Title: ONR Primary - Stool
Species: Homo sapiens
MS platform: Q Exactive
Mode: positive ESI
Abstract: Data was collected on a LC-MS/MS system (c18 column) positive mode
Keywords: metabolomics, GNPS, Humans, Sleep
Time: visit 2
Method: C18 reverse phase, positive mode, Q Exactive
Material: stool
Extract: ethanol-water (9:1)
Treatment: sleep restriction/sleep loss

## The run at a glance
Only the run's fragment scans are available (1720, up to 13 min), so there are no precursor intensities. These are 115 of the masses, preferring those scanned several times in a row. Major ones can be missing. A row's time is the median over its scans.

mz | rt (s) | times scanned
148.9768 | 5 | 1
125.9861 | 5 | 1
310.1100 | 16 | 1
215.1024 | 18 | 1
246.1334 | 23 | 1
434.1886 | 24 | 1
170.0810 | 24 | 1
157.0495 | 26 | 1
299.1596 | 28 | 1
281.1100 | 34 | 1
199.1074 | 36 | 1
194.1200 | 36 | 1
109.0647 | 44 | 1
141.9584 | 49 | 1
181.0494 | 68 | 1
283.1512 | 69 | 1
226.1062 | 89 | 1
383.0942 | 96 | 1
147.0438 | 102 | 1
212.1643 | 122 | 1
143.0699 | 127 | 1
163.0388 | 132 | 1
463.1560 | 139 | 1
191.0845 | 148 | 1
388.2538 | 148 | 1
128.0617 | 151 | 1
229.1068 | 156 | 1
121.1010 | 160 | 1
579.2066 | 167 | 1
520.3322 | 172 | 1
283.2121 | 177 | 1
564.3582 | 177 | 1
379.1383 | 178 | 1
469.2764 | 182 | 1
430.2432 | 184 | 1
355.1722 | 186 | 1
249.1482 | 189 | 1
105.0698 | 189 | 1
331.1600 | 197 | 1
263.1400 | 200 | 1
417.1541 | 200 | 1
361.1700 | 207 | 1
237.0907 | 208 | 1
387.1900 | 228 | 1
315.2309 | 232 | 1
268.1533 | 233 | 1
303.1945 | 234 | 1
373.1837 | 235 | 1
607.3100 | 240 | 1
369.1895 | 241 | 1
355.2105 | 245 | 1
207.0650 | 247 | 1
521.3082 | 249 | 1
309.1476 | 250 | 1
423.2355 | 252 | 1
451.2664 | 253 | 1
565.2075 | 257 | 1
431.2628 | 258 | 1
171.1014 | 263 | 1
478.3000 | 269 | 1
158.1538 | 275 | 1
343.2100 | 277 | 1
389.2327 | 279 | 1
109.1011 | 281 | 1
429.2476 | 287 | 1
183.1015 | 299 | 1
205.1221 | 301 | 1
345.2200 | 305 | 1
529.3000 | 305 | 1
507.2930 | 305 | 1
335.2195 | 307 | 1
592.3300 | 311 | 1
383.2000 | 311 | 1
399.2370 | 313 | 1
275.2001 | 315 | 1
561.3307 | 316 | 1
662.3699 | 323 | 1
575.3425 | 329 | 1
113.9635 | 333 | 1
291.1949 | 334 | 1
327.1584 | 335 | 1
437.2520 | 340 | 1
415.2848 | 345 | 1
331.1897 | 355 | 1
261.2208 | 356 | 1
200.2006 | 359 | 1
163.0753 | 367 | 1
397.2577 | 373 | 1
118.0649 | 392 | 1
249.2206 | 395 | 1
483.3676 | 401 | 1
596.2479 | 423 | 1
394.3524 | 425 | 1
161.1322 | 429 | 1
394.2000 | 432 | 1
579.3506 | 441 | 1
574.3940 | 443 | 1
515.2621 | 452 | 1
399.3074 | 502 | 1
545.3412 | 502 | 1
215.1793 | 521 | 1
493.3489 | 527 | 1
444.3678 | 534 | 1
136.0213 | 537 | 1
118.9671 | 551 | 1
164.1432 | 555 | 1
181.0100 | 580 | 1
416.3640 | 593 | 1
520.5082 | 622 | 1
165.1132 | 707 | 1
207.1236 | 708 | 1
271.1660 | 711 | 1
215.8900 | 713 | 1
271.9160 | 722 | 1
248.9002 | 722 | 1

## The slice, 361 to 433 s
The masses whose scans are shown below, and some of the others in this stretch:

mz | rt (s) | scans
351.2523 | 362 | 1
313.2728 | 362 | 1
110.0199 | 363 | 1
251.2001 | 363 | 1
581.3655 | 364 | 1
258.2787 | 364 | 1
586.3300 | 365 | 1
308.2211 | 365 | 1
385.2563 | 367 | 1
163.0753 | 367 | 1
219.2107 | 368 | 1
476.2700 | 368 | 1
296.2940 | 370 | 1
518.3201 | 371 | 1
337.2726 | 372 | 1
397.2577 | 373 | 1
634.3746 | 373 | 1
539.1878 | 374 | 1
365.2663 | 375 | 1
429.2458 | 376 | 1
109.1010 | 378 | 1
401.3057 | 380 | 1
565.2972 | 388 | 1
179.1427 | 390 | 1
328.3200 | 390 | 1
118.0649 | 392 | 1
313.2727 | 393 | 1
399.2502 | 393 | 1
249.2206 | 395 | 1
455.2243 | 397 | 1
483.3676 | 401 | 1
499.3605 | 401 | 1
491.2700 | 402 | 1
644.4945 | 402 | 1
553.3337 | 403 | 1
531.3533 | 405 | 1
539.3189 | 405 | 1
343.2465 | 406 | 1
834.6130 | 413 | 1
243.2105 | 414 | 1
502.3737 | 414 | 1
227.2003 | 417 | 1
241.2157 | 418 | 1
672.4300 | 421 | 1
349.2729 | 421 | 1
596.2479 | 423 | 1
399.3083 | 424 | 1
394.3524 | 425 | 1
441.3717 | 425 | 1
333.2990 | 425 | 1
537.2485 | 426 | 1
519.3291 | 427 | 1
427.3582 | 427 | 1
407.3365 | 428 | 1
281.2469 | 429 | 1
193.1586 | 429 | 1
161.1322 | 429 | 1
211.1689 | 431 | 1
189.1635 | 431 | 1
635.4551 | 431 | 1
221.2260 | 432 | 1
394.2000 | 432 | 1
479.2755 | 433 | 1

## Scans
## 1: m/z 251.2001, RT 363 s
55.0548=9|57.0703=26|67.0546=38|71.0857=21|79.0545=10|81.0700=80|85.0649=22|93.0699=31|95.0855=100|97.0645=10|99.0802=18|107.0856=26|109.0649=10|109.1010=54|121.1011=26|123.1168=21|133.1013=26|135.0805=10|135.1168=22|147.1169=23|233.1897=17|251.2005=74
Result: The ion is C16H27O2+. (p = 1.00) Class: Fatty Acyls.

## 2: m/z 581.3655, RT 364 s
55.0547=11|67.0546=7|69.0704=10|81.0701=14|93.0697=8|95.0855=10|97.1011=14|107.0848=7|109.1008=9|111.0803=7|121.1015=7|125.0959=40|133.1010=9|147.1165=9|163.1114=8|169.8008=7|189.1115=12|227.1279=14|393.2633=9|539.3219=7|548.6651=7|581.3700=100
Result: By mass alone: 125.0959 C8H13O+, 97.1011 C7H13+, 81.0701 C6H9+, 69.0704 C5H9+, 55.0547 C4H7+. Formula candidates: C32H53O9+ 0.24; C30H54NaO9+ 0.18. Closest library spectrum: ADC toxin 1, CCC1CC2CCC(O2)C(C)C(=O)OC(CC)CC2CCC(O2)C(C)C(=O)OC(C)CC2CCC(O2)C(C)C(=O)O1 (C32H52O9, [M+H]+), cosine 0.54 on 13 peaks; too weak to name it.

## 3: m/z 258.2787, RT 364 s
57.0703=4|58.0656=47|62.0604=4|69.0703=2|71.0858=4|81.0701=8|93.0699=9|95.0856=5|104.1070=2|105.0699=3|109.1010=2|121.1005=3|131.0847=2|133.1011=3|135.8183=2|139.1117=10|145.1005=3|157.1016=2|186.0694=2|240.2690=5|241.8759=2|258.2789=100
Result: The ion is C16H36NO+. (p = 0.97)

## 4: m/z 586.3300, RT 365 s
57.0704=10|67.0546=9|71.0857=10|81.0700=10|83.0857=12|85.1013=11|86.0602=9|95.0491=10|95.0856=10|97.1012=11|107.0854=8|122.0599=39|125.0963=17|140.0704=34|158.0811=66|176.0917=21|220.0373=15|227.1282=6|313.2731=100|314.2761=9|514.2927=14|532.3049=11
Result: By mass alone: 158.0811 C7H12NO3+, 140.0704 C7H10NO2+, 125.0963 C8H13O+, 122.0599 C7H8NO+, 83.0857 C6H11+. Formula candidates: C32H48N3O5S+ 0.34. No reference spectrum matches.

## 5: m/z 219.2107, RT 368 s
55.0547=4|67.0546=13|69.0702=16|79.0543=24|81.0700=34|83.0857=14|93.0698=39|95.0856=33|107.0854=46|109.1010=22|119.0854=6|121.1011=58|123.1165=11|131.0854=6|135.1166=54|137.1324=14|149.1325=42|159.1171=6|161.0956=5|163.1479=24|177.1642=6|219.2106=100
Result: The ion is C16H27+. (p = 1.00)

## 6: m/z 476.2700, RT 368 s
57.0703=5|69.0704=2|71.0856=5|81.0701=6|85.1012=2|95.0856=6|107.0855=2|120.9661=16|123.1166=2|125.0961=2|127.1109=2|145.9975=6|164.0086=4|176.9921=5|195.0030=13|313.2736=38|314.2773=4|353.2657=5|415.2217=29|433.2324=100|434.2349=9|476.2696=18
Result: By mass alone: 95.0856 C7H11+, 81.0701 C6H9+. Formula: undetermined. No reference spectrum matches.

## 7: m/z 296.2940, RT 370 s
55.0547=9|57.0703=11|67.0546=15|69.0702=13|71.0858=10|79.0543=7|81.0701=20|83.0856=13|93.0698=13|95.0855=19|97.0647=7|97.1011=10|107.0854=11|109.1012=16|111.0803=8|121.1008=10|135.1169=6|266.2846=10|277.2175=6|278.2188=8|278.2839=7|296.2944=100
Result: The ion is C19H38NO+. (p = 0.92)

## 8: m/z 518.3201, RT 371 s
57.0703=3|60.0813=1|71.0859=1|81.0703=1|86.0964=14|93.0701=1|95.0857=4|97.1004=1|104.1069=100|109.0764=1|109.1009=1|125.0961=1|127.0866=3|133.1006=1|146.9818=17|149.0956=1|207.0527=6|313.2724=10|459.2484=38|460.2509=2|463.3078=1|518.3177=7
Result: C24H50NO7P, seen as [M+Na]+: LPC 16:0. Belongs to lysophosphatidylcholine.

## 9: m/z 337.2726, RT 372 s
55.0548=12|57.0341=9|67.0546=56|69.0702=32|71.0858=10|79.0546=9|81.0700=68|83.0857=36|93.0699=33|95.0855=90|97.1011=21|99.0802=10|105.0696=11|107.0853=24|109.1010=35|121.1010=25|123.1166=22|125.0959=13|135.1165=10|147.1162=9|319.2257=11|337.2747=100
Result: Tentatively the lipid MG 18:2 (C21H38O4, [M+H-H2O]+). (p = 0.69)

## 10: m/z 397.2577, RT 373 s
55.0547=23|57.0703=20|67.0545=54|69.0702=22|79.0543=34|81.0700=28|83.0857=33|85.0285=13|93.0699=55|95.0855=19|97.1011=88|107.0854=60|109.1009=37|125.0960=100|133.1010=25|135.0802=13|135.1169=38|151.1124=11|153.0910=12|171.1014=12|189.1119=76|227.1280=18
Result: Tentative composition C22H37O6+. (p = 0.64)

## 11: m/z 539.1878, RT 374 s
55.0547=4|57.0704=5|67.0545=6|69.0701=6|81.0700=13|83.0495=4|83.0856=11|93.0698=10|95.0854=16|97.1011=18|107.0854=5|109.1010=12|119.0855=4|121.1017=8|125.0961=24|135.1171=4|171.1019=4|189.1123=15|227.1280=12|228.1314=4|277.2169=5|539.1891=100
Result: C27H32NaO10+; most likely C27H32O10 as [M+Na]+. No structure assigned. (p = 0.91) Class: Benzene and substituted derivatives. This ion alone may not settle the call.

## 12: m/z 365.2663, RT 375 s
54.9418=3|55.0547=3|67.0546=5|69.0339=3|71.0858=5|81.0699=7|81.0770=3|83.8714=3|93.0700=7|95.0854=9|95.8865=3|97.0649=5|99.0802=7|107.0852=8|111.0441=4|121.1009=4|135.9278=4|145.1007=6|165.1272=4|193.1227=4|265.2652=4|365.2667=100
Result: Tentative composition C22H37O4+. A better scan would help confirm this. (p = 0.54)

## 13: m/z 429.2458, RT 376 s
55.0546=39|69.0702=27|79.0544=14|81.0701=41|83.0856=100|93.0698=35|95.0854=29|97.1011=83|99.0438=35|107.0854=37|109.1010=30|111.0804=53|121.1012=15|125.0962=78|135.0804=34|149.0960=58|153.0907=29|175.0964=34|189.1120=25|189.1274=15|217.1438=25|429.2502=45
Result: Tentative composition C22H37O8+. A better scan would help confirm this. (p = 0.74)

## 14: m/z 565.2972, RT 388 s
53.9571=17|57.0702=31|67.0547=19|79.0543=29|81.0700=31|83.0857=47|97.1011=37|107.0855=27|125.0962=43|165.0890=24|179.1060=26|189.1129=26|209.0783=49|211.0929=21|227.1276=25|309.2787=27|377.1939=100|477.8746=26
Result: By mass alone: 125.0962 C8H13O+, 97.1011 C7H13+, 83.0857 C6H11+, 81.0700 C6H9+, 57.0702 C4H9+. Formula: undetermined. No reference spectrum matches.

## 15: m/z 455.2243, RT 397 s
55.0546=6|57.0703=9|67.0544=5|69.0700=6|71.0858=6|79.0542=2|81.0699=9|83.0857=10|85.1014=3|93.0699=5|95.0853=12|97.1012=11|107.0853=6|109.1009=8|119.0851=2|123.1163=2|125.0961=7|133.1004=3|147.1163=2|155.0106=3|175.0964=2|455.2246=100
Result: Tentative composition C21H36NaO9+. This ion alone may not settle the call. (p = 0.63)

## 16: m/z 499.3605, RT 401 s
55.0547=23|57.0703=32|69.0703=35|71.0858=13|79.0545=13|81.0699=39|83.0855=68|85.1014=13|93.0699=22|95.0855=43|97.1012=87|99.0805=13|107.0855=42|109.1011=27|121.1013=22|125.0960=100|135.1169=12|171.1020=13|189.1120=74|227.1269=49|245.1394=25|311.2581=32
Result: Tentative composition C28H51O7+.

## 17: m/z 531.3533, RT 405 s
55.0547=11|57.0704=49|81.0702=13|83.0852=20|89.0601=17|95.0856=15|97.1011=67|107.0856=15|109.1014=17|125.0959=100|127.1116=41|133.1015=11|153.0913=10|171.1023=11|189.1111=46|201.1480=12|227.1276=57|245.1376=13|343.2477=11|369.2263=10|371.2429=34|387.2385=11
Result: Tentative composition C28H51O9+.

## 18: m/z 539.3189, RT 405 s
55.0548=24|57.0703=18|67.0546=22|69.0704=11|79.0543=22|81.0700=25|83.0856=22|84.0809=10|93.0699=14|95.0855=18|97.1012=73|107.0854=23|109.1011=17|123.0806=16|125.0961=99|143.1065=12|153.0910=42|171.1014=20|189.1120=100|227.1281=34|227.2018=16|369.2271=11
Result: By mass alone: 125.0961 C8H13O+, 107.0854 C8H11+, 97.1012 C7H13+, 81.0700 C6H9+, 55.0548 C4H7+. Formula: undetermined. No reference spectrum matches.

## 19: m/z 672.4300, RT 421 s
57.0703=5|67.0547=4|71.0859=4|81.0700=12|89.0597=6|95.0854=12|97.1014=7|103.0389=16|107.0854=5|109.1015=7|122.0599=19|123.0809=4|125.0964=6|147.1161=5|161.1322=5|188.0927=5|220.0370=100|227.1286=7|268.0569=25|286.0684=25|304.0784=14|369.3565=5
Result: By mass alone: 122.0599 C7H8NO+, 103.0389 C4H7O3+, 97.1014 C7H13+, 95.0854 C7H11+, 81.0700 C6H9+. Formula: undetermined. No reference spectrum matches.

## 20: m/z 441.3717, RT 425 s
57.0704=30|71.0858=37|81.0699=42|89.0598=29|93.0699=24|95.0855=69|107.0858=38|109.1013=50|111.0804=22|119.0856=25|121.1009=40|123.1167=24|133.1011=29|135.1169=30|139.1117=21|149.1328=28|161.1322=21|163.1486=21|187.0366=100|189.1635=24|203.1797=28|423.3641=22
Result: C30H49O2+; most likely C30H48O2 as [M+H]+. No structure assigned. (p = 0.77) Class: Prenol lipids.

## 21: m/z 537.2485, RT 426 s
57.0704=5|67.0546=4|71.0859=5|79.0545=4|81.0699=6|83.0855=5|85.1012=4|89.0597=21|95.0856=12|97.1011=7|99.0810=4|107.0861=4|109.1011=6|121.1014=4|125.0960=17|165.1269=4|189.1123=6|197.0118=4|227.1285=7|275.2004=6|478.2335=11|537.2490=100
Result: By mass alone: 125.0960 C8H13O+, 109.1011 C8H13+, 97.1011 C7H13+, 95.0856 C7H11+, 89.0597 C4H9O2+. Formula candidates: C31H37O8+ 0.44. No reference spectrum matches.

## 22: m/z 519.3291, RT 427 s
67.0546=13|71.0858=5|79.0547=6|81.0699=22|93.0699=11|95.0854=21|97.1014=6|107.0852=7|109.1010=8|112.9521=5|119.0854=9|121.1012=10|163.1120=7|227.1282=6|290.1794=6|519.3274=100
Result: By mass alone: 121.1012 C9H13+, 95.0854 C7H11+, 93.0699 C7H9+, 81.0699 C6H9+, 67.0546 C5H7+. Formula candidates: C30H47O7+ 0.28; C25H52KO8+ 0.17; C28H48NaO7+ 0.12. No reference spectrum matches.

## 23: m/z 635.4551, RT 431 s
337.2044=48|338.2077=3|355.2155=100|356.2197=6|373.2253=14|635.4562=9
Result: Formula candidates: C34H69O6P2+ 0.33. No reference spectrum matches.

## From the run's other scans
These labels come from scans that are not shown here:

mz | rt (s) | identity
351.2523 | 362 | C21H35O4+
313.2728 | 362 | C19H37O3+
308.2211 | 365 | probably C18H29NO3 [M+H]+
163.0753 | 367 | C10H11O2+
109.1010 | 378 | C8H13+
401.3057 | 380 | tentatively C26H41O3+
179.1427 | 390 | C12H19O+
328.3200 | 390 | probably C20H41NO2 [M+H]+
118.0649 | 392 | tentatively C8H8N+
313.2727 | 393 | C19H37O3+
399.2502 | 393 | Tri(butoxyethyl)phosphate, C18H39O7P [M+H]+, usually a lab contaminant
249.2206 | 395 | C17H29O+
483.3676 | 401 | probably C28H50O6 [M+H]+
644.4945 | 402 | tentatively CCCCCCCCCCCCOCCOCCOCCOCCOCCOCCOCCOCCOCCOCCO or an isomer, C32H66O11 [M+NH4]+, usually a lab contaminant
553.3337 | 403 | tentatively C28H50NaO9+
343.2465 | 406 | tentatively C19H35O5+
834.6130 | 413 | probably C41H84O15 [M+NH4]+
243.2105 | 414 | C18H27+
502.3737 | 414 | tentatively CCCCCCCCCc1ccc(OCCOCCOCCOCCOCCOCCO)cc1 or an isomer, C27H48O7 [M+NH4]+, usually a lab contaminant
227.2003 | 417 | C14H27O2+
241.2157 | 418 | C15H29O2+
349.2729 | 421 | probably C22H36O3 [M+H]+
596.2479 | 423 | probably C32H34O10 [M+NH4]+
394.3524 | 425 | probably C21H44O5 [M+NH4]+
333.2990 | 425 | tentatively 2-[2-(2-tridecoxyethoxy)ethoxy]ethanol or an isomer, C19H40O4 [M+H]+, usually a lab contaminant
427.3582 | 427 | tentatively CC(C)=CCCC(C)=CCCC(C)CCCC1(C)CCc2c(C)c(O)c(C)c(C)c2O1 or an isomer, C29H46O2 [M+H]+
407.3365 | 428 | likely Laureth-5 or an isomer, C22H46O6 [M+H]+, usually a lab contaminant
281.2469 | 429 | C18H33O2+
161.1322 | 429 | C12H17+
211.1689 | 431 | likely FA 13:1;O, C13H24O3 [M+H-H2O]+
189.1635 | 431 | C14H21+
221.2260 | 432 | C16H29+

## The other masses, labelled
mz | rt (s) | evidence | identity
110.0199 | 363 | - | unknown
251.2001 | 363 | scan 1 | C16H27O2+
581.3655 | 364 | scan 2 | unknown
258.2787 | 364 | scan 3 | C16H36NO+
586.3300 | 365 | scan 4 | unknown
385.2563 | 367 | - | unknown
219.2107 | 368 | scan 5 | C16H27+
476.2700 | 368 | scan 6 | unknown
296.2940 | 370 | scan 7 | C19H38NO+
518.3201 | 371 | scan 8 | putatively LPC 16:0, C24H50NO7P [M+Na]+
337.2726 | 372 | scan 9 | tentatively MG 18:2, C21H38O4 [M+H-H2O]+
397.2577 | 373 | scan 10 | tentatively C22H37O6+
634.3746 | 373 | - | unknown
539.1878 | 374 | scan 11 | probably C27H32O10 [M+Na]+
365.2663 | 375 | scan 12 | tentatively C22H37O4+
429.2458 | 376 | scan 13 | tentatively C22H37O8+
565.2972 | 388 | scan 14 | unknown
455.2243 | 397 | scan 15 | tentatively C21H36NaO9+
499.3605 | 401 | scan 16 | tentatively C28H51O7+
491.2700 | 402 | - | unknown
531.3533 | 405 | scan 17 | tentatively C28H51O9+
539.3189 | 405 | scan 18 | unknown
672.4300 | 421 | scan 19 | unknown
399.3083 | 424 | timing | probably [M+Na]+ of the molecule that gives 394.3524 (C21H44O5)
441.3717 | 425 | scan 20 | probably C30H48O2 [M+H]+
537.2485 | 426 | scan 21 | unknown
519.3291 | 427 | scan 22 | unknown
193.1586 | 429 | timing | probably [M+H-2H2O]+ of the molecule that gives 211.1689 (likely FA 13:1;O)
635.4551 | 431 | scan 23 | unknown
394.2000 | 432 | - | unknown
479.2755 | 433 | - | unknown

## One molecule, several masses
- At 425 s, 2 masses probably come from one molecule, C21H44O5: 394.3524 [M+NH4]+ and 399.3083 [M+Na]+.
- At 431 s, 2 masses probably come from one molecule, likely FA 13:1;O (C13H24O3): 211.1689 [M+H-H2O]+ and 193.1586 [M+H-2H2O]+.